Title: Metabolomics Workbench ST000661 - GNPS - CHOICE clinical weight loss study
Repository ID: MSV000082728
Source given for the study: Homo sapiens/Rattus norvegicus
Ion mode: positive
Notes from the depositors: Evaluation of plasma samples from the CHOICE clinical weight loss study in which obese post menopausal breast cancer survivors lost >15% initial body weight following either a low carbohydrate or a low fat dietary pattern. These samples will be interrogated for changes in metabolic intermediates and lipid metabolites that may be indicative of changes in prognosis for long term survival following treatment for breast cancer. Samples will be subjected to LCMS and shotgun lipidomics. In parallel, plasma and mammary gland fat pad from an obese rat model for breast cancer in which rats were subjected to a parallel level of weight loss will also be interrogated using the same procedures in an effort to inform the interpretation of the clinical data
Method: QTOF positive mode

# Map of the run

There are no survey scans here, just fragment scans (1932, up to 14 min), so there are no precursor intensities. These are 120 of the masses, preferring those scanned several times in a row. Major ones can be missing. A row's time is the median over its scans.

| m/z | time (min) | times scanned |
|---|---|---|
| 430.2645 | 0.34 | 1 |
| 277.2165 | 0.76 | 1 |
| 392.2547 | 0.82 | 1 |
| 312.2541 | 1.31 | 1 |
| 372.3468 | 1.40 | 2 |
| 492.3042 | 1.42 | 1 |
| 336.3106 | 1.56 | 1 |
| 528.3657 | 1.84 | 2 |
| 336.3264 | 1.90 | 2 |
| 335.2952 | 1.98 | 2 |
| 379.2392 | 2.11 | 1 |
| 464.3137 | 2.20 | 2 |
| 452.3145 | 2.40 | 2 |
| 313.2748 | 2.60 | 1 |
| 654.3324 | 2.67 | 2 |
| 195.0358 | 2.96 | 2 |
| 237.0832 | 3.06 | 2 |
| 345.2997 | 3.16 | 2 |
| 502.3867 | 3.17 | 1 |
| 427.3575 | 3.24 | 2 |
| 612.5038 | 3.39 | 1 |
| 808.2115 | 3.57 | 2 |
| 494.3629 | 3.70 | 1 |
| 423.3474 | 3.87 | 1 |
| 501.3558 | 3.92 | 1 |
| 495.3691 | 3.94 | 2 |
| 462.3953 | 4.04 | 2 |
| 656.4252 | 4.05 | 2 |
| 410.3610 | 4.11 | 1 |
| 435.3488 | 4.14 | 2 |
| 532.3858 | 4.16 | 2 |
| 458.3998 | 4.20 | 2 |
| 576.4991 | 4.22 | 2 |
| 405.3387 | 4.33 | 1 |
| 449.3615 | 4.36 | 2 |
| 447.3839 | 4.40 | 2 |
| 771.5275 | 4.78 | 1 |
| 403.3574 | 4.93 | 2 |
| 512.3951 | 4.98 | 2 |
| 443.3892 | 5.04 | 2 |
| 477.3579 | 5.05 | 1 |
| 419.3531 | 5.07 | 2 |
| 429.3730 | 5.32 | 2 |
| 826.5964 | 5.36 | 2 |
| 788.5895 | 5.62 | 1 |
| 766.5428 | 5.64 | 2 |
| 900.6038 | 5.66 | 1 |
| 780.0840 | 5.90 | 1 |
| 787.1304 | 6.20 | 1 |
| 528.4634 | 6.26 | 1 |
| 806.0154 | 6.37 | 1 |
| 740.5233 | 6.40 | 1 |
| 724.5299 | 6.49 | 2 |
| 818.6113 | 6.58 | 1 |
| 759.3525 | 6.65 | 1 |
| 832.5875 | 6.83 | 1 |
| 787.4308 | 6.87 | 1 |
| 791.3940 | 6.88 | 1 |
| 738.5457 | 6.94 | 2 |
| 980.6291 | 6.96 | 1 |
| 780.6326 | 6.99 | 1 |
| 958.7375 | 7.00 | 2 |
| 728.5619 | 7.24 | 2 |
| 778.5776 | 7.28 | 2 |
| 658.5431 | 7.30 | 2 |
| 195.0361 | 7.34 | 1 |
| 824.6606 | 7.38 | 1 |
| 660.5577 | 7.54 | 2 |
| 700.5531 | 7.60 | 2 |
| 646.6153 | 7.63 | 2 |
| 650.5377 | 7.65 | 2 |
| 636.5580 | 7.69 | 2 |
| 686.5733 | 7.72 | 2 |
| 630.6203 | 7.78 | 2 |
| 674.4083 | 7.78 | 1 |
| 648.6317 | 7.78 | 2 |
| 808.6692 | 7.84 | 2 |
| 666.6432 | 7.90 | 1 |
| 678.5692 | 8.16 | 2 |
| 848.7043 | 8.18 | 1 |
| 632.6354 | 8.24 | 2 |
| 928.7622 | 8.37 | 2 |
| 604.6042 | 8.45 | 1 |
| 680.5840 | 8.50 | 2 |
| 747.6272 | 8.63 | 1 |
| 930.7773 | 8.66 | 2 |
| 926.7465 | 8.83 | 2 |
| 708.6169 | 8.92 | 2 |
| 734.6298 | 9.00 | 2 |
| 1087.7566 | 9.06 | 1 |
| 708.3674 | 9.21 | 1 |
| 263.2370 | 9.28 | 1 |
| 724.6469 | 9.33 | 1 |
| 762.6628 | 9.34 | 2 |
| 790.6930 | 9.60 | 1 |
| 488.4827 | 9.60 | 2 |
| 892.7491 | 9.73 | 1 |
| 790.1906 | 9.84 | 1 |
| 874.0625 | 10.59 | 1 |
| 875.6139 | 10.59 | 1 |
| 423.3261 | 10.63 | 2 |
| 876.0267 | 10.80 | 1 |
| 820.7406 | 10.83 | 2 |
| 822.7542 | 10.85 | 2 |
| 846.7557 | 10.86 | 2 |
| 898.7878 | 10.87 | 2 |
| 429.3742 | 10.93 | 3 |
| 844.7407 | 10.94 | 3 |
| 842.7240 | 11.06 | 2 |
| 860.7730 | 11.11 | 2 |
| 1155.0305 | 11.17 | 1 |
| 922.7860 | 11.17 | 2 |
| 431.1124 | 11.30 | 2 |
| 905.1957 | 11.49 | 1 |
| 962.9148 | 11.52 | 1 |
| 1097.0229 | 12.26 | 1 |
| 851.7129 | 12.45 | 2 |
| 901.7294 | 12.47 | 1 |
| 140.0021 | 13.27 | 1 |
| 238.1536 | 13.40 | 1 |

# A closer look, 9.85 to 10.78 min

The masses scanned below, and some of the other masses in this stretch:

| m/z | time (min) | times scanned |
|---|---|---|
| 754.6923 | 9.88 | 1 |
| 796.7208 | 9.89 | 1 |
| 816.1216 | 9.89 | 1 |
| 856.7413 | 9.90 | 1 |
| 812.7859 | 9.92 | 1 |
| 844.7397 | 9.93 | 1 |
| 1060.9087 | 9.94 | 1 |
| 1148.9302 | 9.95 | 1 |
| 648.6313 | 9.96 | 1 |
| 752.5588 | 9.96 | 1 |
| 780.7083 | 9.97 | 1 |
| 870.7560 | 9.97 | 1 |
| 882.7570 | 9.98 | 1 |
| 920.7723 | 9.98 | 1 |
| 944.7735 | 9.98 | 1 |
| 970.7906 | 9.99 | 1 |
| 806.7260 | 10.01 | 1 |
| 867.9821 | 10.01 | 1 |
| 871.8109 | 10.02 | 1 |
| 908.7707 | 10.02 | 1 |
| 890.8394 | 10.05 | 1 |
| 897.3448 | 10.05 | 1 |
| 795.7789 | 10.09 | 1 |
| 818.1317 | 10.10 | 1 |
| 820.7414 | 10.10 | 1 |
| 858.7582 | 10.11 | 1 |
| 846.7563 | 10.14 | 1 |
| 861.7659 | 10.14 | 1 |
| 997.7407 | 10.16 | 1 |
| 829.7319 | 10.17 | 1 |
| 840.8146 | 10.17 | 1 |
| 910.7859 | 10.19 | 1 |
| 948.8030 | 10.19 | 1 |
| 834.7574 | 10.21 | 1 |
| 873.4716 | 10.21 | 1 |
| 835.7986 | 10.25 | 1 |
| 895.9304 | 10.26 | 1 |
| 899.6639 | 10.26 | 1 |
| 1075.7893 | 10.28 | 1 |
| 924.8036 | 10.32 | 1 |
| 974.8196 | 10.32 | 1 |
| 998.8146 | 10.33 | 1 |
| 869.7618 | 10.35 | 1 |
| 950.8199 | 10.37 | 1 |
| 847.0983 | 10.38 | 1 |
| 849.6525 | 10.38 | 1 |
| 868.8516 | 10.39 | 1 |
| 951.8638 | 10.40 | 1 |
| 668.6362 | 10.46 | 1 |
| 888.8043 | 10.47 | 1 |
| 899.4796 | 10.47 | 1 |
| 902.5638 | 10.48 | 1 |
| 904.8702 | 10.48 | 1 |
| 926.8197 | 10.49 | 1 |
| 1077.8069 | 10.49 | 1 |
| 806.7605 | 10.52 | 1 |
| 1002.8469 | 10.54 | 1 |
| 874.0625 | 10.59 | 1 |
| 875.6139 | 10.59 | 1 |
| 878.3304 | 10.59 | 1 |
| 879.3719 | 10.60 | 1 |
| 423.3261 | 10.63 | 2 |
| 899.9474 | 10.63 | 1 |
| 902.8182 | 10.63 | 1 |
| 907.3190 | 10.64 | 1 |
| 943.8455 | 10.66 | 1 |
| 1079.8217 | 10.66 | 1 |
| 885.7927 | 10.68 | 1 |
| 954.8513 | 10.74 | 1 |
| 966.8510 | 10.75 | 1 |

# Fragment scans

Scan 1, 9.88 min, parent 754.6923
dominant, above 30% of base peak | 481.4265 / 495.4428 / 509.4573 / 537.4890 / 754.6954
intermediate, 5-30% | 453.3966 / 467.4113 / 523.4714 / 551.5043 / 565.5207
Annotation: Lipid: TG 43:0 (C46H88O6, [M+NH4]+).
Peak assignments: 754.6954 precursor; 565.5207 C36H69O4+; 551.5043 C35H67O4+; 537.4890 C34H65O4+; 523.4714 C33H63O4+; 509.4573 C32H61O4+; 495.4428 C31H59O4+; 481.4265 C30H57O4+; 467.4113 C29H55O4+; 453.3966 C28H53O4+

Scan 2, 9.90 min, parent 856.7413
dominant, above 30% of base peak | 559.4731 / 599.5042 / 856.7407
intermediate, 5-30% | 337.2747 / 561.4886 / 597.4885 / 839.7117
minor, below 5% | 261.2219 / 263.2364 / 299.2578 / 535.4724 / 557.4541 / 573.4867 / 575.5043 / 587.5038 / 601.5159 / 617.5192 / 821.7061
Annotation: triacylglycerol; TG 51:5; C54H94O6; [M+NH4]+. Sum composition; the individual chains are not resolved.
Peak assignments: 856.7407 precursor; 839.7117 C54H95O6+; 821.7061 C54H93O5+; 599.5042 C39H67O4+; 597.4885 C39H65O4+; 561.4886 C36H65O4+; 559.4731 C36H63O4+; 337.2747 C21H37O3+; 263.2364 C18H31O+; 261.2219 C18H29O+

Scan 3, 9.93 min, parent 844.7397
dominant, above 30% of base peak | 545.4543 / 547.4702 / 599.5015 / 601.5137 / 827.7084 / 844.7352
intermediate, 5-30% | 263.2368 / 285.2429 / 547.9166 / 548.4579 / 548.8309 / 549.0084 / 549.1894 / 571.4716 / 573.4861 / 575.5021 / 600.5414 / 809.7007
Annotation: triacylglycerol; TG 50:4; C53H94O6; [M+NH4]+. Only the total of carbons and double bonds is known.
Peak assignments: 844.7352 precursor; 809.7007 C53H93O5+; 571.4716 C37H63O4+; 285.2429 C17H33O3+; 263.2368 C18H31O+

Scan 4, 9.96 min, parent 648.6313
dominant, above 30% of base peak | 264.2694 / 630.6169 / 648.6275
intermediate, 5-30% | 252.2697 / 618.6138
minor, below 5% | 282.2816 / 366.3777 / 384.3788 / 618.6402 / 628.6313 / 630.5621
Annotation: [M+H]+ of Cer 18:1;O2/24:1, C42H81NO3 (rule-based lipid annotation).
Peak assignments: 648.6275 precursor; 264.2694 C18H34N+; 252.2697 C17H34N+

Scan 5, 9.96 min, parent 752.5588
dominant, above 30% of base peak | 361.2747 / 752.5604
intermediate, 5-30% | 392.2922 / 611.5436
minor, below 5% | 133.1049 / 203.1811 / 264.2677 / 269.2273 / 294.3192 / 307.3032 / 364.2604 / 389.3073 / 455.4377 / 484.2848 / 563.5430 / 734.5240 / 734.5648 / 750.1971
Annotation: Composition C43H79NO7P+; not identified further. Confidence 0.99. Likely class: Glycerophospholipids.
Peak assignments: 752.5604 precursor; 611.5436 C41H71O3+; 563.5430 C37H71O3+; 484.2848 C25H43NO6P+; 392.2922 C20H43NO4P+; 389.3073 C25H41O3+; 364.2604 C18H39NO4P+; 361.2747 C23H37O3+; 269.2273 C20H29+

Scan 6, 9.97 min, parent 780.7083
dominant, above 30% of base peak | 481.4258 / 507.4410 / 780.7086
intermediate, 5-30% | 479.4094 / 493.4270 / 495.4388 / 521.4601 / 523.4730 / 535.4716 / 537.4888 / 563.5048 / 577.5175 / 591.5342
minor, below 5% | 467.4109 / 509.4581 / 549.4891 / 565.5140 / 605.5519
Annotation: triacylglycerol; TG 45:1; C48H90O6; [M+NH4]+.
Peak assignments: 780.7086 precursor; 605.5519 C39H73O4+; 591.5342 C38H71O4+; 563.5048 C36H67O4+; 549.4891 C35H65O4+; 537.4888 C34H65O4+; 535.4716 C34H63O4+; 523.4730 C33H63O4+; 521.4601 C33H61O4+; 509.4581 C32H61O4+; 507.4410 C32H59O4+; 493.4270 C31H57O4+; 481.4258 C30H57O4+; 479.4094 C30H55O4+; 467.4109 C29H55O4+

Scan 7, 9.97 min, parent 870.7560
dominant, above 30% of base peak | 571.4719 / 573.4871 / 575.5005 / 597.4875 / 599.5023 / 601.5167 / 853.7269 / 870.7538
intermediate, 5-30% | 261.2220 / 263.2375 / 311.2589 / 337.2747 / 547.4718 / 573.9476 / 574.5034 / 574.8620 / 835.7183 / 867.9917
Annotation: Level 3: TG 52:5 | C55H96O6 | [M+NH4]+. Only the total of carbons and double bonds is known.
Peak assignments: 870.7538 precursor; 853.7269 C55H97O6+; 835.7183 C55H95O5+; 599.5023 C39H67O4+; 597.4875 C39H65O4+; 574.5034 C33H68NO6+; 573.4871 C37H65O4+; 571.4719 C37H63O4+; 547.4718 C35H63O4+; 337.2747 C21H37O3+; 311.2589 C19H35O3+; 263.2375 C18H31O+; 261.2220 C18H29O+

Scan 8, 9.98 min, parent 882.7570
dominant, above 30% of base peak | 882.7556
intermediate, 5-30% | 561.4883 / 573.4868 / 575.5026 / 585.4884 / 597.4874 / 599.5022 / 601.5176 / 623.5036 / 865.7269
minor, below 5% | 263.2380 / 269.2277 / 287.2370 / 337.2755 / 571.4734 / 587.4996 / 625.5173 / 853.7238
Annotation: Lipid: TG 53:6 (C56H96O6, [M+NH4]+).
Peak assignments: 882.7556 precursor; 865.7269 C56H97O6+; 623.5036 C41H67O4+; 599.5022 C39H67O4+; 597.4874 C39H65O4+; 585.4884 C38H65O4+; 575.5026 C37H67O4+; 573.4868 C37H65O4+; 571.4734 C37H63O4+; 561.4883 C36H65O4+; 337.2755 C21H37O3+; 287.2370 C20H31O+; 269.2277 C20H29+; 263.2380 C18H31O+

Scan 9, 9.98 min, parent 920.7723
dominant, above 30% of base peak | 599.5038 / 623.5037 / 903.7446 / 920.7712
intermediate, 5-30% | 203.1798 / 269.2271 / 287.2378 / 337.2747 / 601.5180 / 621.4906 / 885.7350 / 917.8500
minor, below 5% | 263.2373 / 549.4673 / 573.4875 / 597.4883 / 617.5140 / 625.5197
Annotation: triacylglycerol; TG 56:8; C59H98O6; [M+NH4]+. Sum composition; the individual chains are not resolved.
Peak assignments: 920.7712 precursor; 903.7446 C59H99O6+; 885.7350 C59H97O5+; 623.5037 C41H67O4+; 621.4906 C41H65O4+; 601.5180 C39H69O4+; 599.5038 C39H67O4+; 337.2747 C21H37O3+; 287.2378 C20H31O+; 269.2271 C20H29+; 263.2373 C18H31O+; 203.1798 C15H23+

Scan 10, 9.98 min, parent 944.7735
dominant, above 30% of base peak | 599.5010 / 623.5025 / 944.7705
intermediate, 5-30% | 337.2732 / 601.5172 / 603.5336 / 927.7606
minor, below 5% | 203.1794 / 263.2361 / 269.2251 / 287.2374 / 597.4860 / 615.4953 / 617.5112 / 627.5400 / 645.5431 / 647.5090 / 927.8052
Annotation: Level 3: TG 58:10 | C61H98O6 | [M+NH4]+. Sum composition; the individual chains are not resolved.
Peak assignments: 944.7705 precursor; 623.5025 C41H67O4+; 603.5336 C39H71O4+; 337.2732 C21H37O3+; 287.2374 C20H31O+; 203.1794 C15H23+

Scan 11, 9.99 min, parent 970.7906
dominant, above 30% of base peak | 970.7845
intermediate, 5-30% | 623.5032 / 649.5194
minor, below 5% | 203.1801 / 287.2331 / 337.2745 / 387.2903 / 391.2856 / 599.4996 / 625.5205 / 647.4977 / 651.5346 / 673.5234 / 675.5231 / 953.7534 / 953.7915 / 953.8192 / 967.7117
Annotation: Composition C63H104NO6+; not identified further. Confidence 0.99. Likely class: Glycerolipids.
Peak assignments: 970.7845 precursor; 673.5234 C45H69O4+; 651.5346 C43H71O4+; 649.5194 C43H69O4+; 625.5205 C41H69O4+; 623.5032 C41H67O4+; 391.2856 C24H39O4+; 387.2903 C25H39O3+; 337.2745 C21H37O3+; 203.1801 C15H23+

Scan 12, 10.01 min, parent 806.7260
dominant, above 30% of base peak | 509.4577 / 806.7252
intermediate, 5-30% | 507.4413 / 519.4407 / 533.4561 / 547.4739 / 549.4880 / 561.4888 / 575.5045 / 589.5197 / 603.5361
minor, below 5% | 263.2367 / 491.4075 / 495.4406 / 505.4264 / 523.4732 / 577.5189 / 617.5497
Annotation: Level 3: TG 47:2 | C50H92O6 | [M+NH4]+. Only the total of carbons and double bonds is known.
Peak assignments: 806.7252 precursor; 617.5497 C40H73O4+; 603.5361 C39H71O4+; 589.5197 C38H69O4+; 577.5189 C37H69O4+; 575.5045 C37H67O4+; 561.4888 C36H65O4+; 549.4880 C35H65O4+; 547.4739 C35H63O4+; 533.4561 C34H61O4+; 523.4732 C33H63O4+; 519.4407 C33H59O4+; 509.4577 C32H61O4+; 507.4413 C32H59O4+; 505.4264 C32H57O4+; 495.4406 C31H59O4+; 263.2367 C18H31O+

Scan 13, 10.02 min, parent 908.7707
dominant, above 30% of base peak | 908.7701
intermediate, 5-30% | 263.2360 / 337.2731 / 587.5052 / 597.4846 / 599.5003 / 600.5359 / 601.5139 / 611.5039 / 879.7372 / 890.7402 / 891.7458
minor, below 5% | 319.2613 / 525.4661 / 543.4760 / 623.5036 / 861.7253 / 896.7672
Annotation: Ion formula probably C58H102NO6+. Confidence 0.79.
Peak assignments: 908.7701 precursor; 891.7458 C58H99O6+; 890.7402 C58H98O6+•; 879.7372 C56H97NO6+•; 861.7253 C56H95NO5+•; 623.5036 C41H67O4+; 611.5039 C40H67O4+; 600.5359 C39H70NO3+; 587.5052 C38H67O4+; 543.4760 C36H63O3+; 525.4661 C36H61O2+; 337.2731 C21H37O3+

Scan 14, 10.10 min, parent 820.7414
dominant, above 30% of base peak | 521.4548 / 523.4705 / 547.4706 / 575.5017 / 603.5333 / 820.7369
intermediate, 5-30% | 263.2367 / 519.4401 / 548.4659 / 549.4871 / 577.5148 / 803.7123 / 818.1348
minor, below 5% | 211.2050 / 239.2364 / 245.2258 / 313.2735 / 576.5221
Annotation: Lipid: TG 48:2 (C51H94O6, [M+NH4]+). Only the total of carbons and double bonds is known.
Peak assignments: 820.7369 precursor; 803.7123 C51H95O6+; 576.5221 C33H70NO6+; 549.4871 C35H65O4+; 519.4401 C33H59O4+; 313.2735 C19H37O3+; 263.2367 C18H31O+

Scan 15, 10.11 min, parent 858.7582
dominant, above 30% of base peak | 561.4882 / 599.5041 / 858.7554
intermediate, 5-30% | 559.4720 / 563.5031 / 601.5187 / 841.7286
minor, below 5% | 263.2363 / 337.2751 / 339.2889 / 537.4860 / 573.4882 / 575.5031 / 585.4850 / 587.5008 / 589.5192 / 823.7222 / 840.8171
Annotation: Level 3: TG 51:4 | C54H96O6 | [M+NH4]+.
Peak assignments: 858.7554 precursor; 841.7286 C54H97O6+; 601.5187 C39H69O4+; 599.5041 C39H67O4+; 575.5031 C37H67O4+; 563.5031 C36H67O4+; 561.4882 C36H65O4+; 559.4720 C36H63O4+

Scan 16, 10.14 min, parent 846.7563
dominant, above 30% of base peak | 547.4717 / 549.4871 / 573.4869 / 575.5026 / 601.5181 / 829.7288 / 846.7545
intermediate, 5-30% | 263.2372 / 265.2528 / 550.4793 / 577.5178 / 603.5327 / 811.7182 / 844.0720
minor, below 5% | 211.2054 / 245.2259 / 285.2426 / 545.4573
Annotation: Level 3: TG 50:3 | C53H96O6 | [M+NH4]+. Sum composition; the individual chains are not resolved.
Peak assignments: 846.7545 precursor; 829.7288 C53H97O6+; 811.7182 C53H95O5+; 601.5181 C39H69O4+; 577.5178 C37H69O4+; 575.5026 C37H67O4+; 573.4869 C37H65O4+; 549.4871 C35H65O4+; 547.4717 C35H63O4+; 545.4573 C35H61O4+; 265.2528 C18H33O+; 263.2372 C18H31O+

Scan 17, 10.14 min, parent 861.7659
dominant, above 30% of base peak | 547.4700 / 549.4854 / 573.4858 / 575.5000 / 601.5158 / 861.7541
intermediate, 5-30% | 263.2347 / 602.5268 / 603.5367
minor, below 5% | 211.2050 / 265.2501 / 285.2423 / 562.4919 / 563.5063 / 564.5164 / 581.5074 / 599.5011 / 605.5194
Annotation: Ion formula probably C53H101N2O6+. This ion alone may not settle the call. Confidence 0.87.
Peak assignments: 603.5367 C39H71O4+; 601.5158 C34H69N2O6+; 599.5011 C34H67N2O6+; 575.5000 C32H67N2O6+; 573.4858 C32H65N2O6+; 563.5063 C36H67O4+; 549.4854 C30H65N2O6+; 547.4700 C30H63N2O6+; 285.2423 C17H33O3+; 263.2347 C13H31N2O3+

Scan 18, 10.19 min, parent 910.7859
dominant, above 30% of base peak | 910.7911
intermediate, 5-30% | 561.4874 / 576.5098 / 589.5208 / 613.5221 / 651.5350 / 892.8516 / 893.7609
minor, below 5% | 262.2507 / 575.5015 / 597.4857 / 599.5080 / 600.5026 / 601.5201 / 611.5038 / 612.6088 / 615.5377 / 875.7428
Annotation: Lipid: TG 55:6 (C58H100O6, [M+NH4]+).
Peak assignments: 910.7911 precursor; 893.7609 C58H101O6+; 651.5350 C43H71O4+; 615.5377 C40H71O4+; 613.5221 C40H69O4+; 612.6088 C42H78NO+; 611.5038 C40H67O4+; 601.5201 C39H69O4+; 600.5026 C38H66NO4+; 599.5080 C39H67O4+; 589.5208 C38H69O4+; 561.4874 C36H65O4+

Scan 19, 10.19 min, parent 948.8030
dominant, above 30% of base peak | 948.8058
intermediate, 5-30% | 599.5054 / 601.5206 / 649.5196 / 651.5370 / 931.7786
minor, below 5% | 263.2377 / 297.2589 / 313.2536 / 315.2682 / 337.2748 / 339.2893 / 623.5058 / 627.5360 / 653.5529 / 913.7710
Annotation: [M+NH4]+ of TG 58:8, C61H102O6 (rule-based lipid annotation).
Peak assignments: 948.8058 precursor; 931.7786 C61H103O6+; 913.7710 C61H101O5+; 653.5529 C43H73O4+; 651.5370 C43H71O4+; 649.5196 C43H69O4+; 627.5360 C41H71O4+; 601.5206 C39H69O4+; 599.5054 C39H67O4+; 337.2748 C21H37O3+; 315.2682 C22H35O+

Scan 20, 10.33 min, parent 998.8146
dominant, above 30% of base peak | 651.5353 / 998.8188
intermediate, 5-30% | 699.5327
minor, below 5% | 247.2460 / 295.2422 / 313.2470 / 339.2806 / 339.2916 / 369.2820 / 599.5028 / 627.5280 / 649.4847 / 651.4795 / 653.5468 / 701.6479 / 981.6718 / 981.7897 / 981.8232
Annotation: Lipid: TG 62:11 (C65H104O6, [M+NH4]+). Only the total of carbons and double bonds is known.
Peak assignments: 998.8188 precursor; 981.7897 C65H105O6+; 651.5353 C43H71O4+; 339.2916 C21H39O3+; 295.2422 C22H31+

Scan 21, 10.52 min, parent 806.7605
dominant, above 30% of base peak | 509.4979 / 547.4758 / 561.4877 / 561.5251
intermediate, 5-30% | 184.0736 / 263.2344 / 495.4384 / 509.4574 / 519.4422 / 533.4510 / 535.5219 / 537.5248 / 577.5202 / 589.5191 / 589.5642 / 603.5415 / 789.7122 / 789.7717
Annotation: Ion formula probably C51H100NO5+.

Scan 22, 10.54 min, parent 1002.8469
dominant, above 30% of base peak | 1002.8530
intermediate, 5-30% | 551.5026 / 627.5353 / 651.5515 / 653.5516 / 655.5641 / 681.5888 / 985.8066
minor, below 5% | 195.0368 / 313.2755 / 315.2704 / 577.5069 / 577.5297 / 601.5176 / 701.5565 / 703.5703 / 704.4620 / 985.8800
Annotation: Ion formula probably C65H112NO6+.

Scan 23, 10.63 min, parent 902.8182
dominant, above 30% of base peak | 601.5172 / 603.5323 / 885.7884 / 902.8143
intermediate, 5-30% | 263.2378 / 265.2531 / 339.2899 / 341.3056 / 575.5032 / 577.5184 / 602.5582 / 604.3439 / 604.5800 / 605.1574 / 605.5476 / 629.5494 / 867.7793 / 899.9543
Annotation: Level 3: TG 54:3 | C57H104O6 | [M+NH4]+. Sum composition; the individual chains are not resolved.
Peak assignments: 902.8143 precursor; 867.7793 C57H103O5+; 629.5494 C41H73O4+; 577.5184 C37H69O4+; 575.5032 C37H67O4+; 341.3056 C21H41O3+; 339.2899 C21H39O3+; 265.2531 C18H33O+; 263.2378 C18H31O+

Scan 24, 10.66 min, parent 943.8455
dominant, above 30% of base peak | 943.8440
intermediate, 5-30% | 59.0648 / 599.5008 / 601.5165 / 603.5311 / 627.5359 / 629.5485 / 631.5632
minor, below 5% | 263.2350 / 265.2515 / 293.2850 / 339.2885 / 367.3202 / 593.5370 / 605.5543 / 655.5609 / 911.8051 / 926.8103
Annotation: Composition C59H111N2O6+; not identified further. This ion alone may not settle the call. Confidence 0.98.
Peak assignments: 943.8440 precursor; 655.5609 C38H75N2O6+; 631.5632 C36H75N2O6+; 629.5485 C36H73N2O6+; 627.5359 C41H71O4+; 605.5543 C39H73O4+; 603.5311 C34H71N2O6+; 601.5165 C34H69N2O6+; 599.5008 C34H67N2O6+; 367.3202 C23H43O3+; 293.2850 C20H37O+

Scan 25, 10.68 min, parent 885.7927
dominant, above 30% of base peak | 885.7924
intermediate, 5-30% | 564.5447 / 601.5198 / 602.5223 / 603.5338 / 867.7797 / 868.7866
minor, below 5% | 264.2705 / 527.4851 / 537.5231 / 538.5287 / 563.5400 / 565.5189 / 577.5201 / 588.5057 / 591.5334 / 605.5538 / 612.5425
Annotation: Appears at about the same time as scan 23, and the two masses fit one molecule, C57H104O6, as [M+NH4]+ there and [M+H]+ here. So this ion is probably C57H105O6+.
Peak assignments: 885.7924 precursor; 868.7866 C57H104O5+•; 867.7797 C57H103O5+; 605.5538 C39H73O4+; 603.5338 C39H71O4+; 601.5198 C39H69O4+; 591.5334 C38H71O4+; 577.5201 C37H69O4+; 565.5189 C36H69O4+; 563.5400 C37H71O3+; 537.5231 C35H69O3+; 527.4851 C36H63O2+

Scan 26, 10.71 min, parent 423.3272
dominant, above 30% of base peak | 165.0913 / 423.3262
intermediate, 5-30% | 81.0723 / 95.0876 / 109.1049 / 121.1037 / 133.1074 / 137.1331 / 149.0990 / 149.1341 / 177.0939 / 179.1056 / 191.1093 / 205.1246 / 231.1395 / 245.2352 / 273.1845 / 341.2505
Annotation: Composition C29H43O2+; not identified further. Confidence 0.91. Likely class: Prenol lipids. This scan alone may not settle the call.
Peak assignments: 423.3262 precursor; 273.1845 C18H25O2+; 231.1395 C15H19O2+; 165.0913 C10H13O2+; 137.1331 C10H17+
Candidates, with the chance of each: Vatiquinone, CC(C)=CCCC(C)=CCCC(C)=CCCC(C)(O)CCC1=C(C)C(=O)C(C)=C(C)C1=O as [M+H-H2O]+ (26%); CC(C)=CCCC(C)=CC=CC(C)=CCCC1(C)CCc2c(C)c(O)c(C)c(C)c2O1 as [M+H]+ (8%); something else (66%)

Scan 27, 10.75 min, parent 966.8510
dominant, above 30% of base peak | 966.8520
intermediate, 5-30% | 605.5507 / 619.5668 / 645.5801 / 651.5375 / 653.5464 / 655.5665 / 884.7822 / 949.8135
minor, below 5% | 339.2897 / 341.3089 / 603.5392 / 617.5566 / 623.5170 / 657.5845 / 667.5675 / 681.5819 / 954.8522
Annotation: Composition C62H112NO6+; not identified further. Confidence 0.97. Likely class: Glycerolipids.
Peak assignments: 966.8520 precursor; 884.7822 C57H104O6+•; 681.5819 C45H77O4+; 667.5675 C44H75O4+; 657.5845 C43H77O4+; 655.5665 C43H75O4+; 651.5375 C43H71O4+; 619.5668 C40H75O4+; 617.5566 C43H71NO+•; 605.5507 C39H73O4+; 339.2897 C21H39O3+

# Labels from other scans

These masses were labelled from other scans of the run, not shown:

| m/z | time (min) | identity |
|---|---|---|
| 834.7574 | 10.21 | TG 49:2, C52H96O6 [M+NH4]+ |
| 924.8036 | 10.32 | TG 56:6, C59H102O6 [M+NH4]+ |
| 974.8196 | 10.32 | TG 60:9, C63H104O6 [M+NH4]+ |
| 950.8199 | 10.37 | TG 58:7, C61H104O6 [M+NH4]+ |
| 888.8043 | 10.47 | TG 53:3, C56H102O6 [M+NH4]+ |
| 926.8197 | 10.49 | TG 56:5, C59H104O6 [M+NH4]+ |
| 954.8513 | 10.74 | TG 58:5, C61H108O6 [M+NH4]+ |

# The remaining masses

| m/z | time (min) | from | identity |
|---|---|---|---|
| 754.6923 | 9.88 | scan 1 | TG 43:0, C46H88O6 [M+NH4]+ |
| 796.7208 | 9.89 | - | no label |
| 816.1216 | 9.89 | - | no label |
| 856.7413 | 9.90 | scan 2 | TG 51:5, C54H94O6 [M+NH4]+ |
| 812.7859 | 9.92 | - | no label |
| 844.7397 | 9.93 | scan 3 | TG 50:4, C53H94O6 [M+NH4]+ |
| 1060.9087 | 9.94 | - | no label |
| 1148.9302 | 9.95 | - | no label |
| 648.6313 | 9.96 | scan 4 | Cer 18:1;O2/24:1, C42H81NO3 [M+H]+ |
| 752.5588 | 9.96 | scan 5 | C43H79NO7P+ |
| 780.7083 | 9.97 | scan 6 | TG 45:1, C48H90O6 [M+NH4]+ |
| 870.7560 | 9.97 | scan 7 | TG 52:5, C55H96O6 [M+NH4]+ |
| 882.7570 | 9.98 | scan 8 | TG 53:6, C56H96O6 [M+NH4]+ |
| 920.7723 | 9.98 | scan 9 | TG 56:8, C59H98O6 [M+NH4]+ |
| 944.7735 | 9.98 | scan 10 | TG 58:10, C61H98O6 [M+NH4]+ |
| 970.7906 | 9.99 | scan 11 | C63H104NO6+ |
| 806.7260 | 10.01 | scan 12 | TG 47:2, C50H92O6 [M+NH4]+ |
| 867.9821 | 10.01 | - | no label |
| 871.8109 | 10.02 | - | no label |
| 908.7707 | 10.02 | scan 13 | tentatively C58H102NO6+ |
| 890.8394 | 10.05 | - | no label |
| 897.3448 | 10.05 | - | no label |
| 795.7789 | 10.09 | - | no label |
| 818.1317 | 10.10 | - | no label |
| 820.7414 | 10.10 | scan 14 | TG 48:2, C51H94O6 [M+NH4]+ |
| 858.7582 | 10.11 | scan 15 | TG 51:4, C54H96O6 [M+NH4]+ |
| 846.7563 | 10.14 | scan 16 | TG 50:3, C53H96O6 [M+NH4]+ |
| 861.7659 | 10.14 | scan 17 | tentatively C53H101N2O6+ |
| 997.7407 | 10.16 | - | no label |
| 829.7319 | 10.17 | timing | probably [M+H]+ of the molecule that gives 846.7563 (TG 50:3) |
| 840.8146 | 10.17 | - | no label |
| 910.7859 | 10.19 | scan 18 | TG 55:6, C58H100O6 [M+NH4]+ |
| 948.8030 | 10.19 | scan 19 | TG 58:8, C61H102O6 [M+NH4]+ |
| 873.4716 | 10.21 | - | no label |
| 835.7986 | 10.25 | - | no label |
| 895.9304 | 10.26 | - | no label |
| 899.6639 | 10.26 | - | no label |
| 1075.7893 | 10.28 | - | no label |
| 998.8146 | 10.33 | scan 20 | TG 62:11, C65H104O6 [M+NH4]+ |
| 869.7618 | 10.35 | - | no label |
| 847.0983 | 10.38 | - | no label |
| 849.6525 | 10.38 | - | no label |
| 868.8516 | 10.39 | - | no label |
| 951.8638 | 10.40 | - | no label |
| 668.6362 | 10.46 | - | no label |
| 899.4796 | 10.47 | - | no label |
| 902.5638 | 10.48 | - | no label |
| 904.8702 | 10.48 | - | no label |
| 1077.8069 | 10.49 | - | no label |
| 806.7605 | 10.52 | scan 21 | tentatively C51H100NO5+ |
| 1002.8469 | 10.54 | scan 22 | tentatively C65H112NO6+ |
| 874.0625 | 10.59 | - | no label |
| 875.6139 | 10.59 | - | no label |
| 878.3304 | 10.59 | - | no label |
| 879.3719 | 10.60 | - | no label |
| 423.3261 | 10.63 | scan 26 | probably C29H43O2+ |
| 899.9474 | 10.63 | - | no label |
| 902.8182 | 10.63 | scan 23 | TG 54:3, C57H104O6 [M+NH4]+ |
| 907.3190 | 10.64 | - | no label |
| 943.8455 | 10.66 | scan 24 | probably C59H111N2O6+ |
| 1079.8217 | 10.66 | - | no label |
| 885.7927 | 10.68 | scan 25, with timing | probably [M+H]+ of the molecule that gives 902.8182 (TG 54:3) |
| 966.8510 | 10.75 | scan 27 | C62H112NO6+ |

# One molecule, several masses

- At 10.14 min, 2 masses probably come from one molecule, TG 50:3 (C53H96O6): 846.7563 [M+NH4]+ and 829.7319 [M+H]+.
- At 10.63 min, 2 masses probably come from one molecule, TG 54:3 (C57H104O6): 902.8182 [M+NH4]+ and 885.7927 [M+H]+.